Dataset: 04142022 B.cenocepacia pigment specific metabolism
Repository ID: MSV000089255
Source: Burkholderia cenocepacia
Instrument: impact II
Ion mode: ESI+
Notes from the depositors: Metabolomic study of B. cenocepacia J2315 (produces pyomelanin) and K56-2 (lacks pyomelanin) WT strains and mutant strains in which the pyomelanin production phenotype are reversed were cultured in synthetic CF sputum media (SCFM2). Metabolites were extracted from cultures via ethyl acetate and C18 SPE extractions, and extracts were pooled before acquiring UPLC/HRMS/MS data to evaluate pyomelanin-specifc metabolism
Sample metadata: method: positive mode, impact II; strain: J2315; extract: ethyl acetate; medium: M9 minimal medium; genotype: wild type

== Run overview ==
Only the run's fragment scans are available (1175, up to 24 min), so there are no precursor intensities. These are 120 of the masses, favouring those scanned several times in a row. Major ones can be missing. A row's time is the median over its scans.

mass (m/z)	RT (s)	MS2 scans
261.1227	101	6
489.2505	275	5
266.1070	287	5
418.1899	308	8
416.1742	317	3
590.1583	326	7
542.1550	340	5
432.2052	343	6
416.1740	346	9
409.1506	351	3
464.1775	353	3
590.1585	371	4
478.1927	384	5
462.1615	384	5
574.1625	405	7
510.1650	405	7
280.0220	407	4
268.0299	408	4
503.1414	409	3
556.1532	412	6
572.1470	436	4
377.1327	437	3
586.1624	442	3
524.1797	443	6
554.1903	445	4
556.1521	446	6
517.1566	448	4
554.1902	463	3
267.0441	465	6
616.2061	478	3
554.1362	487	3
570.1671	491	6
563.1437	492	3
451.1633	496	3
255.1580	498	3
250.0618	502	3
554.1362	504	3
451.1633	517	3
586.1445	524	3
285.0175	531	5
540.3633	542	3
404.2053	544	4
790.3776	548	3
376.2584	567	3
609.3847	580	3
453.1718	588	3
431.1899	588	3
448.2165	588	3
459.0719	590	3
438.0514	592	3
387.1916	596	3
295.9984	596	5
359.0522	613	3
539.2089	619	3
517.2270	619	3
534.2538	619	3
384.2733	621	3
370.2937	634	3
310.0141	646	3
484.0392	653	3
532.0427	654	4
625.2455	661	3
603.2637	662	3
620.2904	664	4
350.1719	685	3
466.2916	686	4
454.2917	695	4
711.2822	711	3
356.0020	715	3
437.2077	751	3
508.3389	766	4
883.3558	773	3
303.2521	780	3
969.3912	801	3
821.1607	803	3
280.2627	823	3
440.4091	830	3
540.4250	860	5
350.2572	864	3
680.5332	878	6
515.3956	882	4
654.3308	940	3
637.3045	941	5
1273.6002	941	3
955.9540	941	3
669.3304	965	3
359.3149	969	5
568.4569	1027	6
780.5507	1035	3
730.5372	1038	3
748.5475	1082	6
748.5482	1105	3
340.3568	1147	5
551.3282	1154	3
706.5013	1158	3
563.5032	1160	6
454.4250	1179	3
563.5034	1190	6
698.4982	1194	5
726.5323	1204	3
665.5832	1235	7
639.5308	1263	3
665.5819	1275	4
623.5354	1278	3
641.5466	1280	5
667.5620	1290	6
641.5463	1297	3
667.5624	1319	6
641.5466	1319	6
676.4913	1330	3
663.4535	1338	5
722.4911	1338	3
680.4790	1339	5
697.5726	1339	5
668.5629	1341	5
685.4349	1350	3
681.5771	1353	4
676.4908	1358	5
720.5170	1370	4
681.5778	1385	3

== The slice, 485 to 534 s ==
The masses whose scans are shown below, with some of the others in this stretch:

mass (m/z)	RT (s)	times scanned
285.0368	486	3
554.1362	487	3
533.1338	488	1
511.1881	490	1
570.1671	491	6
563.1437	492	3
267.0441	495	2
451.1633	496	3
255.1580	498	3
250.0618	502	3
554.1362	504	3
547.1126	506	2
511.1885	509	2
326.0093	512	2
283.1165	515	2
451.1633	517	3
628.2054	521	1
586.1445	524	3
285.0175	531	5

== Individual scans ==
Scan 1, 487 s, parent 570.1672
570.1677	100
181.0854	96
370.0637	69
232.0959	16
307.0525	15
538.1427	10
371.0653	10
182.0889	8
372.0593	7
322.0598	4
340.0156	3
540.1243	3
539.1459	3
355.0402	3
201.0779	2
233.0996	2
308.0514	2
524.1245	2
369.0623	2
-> Formula: undetermined. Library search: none.

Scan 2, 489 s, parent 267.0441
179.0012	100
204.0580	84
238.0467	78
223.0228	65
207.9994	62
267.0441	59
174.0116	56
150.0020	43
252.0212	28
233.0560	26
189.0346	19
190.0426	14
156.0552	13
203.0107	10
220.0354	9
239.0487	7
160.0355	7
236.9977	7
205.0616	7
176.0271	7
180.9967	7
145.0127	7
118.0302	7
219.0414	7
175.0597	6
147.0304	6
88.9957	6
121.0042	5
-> Likely metal adduct ion. Confidence 0.77.

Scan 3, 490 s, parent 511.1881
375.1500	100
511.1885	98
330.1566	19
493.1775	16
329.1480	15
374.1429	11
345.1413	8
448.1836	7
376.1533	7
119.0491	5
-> Losses from the precursor: H2O to 493.1775. Candidate ion formulas, none certain: C27H31N2O6S+ 0.27. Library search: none.

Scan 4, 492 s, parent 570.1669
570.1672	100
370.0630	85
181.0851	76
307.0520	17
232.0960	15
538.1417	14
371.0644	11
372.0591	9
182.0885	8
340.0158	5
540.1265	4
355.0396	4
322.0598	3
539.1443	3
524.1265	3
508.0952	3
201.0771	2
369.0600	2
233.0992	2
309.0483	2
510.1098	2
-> Losses from the precursor: CH4O to 538.1417. Formula: undetermined. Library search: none.

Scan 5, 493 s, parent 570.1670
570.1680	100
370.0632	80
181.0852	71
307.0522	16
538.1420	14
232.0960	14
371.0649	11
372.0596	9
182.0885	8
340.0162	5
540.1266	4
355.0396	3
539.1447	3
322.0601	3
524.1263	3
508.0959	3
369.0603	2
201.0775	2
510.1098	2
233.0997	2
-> Losses from the precursor: CH4O to 538.1420. Formula: undetermined. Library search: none.

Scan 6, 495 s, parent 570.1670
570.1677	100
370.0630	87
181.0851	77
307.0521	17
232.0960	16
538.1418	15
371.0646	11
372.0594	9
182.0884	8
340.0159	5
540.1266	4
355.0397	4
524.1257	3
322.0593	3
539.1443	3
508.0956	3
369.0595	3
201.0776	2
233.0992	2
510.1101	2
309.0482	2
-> Losses from the precursor: CH4O to 538.1418. Formula: undetermined. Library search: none.

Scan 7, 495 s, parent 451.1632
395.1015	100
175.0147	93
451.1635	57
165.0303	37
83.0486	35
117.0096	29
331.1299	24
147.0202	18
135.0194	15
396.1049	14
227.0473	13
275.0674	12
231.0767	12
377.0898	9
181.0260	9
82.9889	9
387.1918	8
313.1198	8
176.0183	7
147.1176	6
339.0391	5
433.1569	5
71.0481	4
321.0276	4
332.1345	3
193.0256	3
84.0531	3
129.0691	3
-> Ion formula probably C19H33O8P2+. Confidence 0.61.
Fragment ions: 82.9889 H4O3P+; 83.0486 C5H7O+; 135.0194 C4H8O3P+; 147.0202 C5H8O3P+; 165.0303 C5H10O4P+; 175.0147 C6H8O4P+; 181.0260 C5H10O5P+; 231.0767 C10H16O4P+; 313.1198 C15H22O5P+; 339.0391 C11H17O8P2+; 377.0898 C15H23O7P2+; 395.1015 C15H25O8P2+; 451.1635 precursor

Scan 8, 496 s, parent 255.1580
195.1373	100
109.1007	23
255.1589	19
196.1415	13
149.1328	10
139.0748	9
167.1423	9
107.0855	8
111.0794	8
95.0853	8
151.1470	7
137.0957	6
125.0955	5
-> Ion formula C14H23O4+; adduct and structure open. Confidence 0.99.
Fragment ions: 95.0853 C7H11+; 107.0855 C8H11+; 109.1007 C8H13+; 111.0794 C7H11O+; 125.0955 C8H13O+; 137.0957 C9H13O+; 139.0748 C8H11O2+; 149.1328 C11H17+; 151.1470 C11H19+; 167.1423 C11H19O+; 195.1373 C12H19O2+; 255.1589 precursor

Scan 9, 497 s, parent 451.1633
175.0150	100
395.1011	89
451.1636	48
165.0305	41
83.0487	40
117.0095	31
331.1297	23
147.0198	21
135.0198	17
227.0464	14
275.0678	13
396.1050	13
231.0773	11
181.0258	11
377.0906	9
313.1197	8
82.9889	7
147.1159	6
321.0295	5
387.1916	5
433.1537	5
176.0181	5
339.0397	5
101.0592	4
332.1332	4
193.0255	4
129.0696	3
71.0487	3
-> Ion formula probably C19H33O8P2+. Confidence 0.61.
Fragment ions: 82.9889 H4O3P+; 83.0487 C5H7O+; 101.0592 C5H9O2+; 135.0198 C4H8O3P+; 147.0198 C5H8O3P+; 147.1159 C11H15+; 165.0305 C5H10O4P+; 175.0150 C6H8O4P+; 181.0258 C5H10O5P+; 227.0464 C10H12O4P+; 231.0773 C10H16O4P+; 313.1197 C15H22O5P+; 321.0295 C11H15O7P2+; 339.0397 C11H17O8P2+; 377.0906 C15H23O7P2+; 395.1011 C15H25O8P2+; 433.1537 C19H31O7P2+; 451.1636 precursor

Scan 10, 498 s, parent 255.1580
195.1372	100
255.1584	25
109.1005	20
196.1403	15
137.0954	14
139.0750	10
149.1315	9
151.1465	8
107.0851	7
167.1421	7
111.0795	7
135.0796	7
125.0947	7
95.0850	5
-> Ion formula C14H23O4+; adduct and structure open. Confidence 1.00.
Fragment ions: 95.0850 C7H11+; 107.0851 C8H11+; 109.1005 C8H13+; 111.0795 C7H11O+; 125.0947 C8H13O+; 135.0796 C9H11O+; 137.0954 C9H13O+; 139.0750 C8H11O2+; 149.1315 C11H17+; 151.1465 C11H19+; 167.1421 C11H19O+; 195.1372 C12H19O2+; 255.1584 precursor

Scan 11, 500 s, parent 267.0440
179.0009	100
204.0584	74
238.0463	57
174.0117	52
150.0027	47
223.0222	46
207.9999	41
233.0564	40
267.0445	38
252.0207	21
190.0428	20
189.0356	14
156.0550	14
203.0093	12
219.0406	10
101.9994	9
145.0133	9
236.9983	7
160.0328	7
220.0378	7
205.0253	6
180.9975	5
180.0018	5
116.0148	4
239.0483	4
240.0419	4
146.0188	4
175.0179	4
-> Likely metal adduct ion. Confidence 0.77.

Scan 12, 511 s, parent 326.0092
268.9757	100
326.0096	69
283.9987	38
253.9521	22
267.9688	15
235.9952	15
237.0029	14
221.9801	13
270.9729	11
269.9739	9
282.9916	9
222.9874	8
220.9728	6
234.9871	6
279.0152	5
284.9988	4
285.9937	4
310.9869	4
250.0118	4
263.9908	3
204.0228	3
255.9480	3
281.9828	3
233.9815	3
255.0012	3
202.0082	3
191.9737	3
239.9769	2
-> Likely inorganic or metal-containing ion. Confidence 0.80.

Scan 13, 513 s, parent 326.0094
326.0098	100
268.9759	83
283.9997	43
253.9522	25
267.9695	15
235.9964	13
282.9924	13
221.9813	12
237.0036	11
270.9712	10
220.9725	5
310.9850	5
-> Likely inorganic or metal-containing ion. Confidence 0.80.

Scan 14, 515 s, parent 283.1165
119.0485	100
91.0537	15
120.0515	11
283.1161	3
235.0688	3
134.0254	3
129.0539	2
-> C14H19O6+ fits the precursor's mass; [M+H]+ of C14H18O6. Structure not assigned.
Fragment ions: 91.0537 C7H7+; 119.0485 C8H7O+; 283.1161 precursor

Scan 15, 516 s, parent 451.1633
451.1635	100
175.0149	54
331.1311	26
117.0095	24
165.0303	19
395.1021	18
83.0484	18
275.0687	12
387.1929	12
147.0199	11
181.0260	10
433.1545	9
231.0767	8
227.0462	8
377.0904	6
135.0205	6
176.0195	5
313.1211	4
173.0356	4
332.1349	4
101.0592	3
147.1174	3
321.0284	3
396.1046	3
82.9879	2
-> Ion formula probably C19H33O8P2+. Confidence 0.61.
Fragment ions: 83.0484 C5H7O+; 101.0592 C5H9O2+; 135.0205 C4H8O3P+; 147.0199 C5H8O3P+; 165.0303 C5H10O4P+; 173.0356 C7H10O3P+; 175.0149 C6H8O4P+; 181.0260 C5H10O5P+; 227.0462 C10H12O4P+; 231.0767 C10H16O4P+; 321.0284 C11H15O7P2+; 377.0904 C15H23O7P2+; 395.1021 C15H25O8P2+; 433.1545 C19H31O7P2+; 451.1635 precursor

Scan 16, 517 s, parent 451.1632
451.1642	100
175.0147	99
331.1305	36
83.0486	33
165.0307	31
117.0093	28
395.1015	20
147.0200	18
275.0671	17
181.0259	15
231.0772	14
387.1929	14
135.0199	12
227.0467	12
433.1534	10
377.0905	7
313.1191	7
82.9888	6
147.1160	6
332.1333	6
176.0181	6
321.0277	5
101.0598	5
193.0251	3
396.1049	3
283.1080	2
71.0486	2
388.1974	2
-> Ion formula probably C19H33O8P2+. Confidence 0.61.
Fragment ions: 82.9888 H4O3P+; 83.0486 C5H7O+; 101.0598 C5H9O2+; 135.0199 C4H8O3P+; 147.0200 C5H8O3P+; 147.1160 C11H15+; 165.0307 C5H10O4P+; 175.0147 C6H8O4P+; 181.0259 C5H10O5P+; 227.0467 C10H12O4P+; 231.0772 C10H16O4P+; 313.1191 C15H22O5P+; 321.0277 C11H15O7P2+; 377.0905 C15H23O7P2+; 395.1015 C15H25O8P2+; 433.1534 C19H31O7P2+; 451.1642 precursor

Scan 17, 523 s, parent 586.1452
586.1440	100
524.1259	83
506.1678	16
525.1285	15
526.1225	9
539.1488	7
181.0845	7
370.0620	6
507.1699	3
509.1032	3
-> Losses from the precursor: C2H4O2 to 526.1225. Candidate ion formulas, none certain: C21H34NO14P2+ 0.10. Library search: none.

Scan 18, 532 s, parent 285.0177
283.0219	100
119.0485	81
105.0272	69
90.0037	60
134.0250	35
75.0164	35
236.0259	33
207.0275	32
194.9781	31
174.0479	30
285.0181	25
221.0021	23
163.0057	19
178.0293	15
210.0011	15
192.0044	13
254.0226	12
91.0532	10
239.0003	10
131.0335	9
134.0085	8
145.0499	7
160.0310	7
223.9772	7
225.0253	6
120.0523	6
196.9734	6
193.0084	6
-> Losses from the precursor: CH2O2 + H2O to 221.0021. Small ions: 91.0532 C7H7+. Formula: undetermined. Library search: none.

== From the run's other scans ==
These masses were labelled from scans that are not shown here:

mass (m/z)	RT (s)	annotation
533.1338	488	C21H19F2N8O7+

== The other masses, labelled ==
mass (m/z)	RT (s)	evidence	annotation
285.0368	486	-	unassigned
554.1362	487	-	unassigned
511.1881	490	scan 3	unassigned
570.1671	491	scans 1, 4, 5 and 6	unassigned
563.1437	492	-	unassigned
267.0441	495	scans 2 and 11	probably a metal adduct ion
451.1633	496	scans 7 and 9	tentatively C19H33O8P2+
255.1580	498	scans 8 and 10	C14H23O4+
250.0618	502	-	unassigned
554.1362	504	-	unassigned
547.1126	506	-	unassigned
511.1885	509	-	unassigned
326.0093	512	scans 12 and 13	probably an inorganic or metal-containing ion
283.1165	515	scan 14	probably C14H18O6 [M+H]+
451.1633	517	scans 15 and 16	tentatively C19H33O8P2+
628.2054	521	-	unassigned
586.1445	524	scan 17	unassigned
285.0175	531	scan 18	unassigned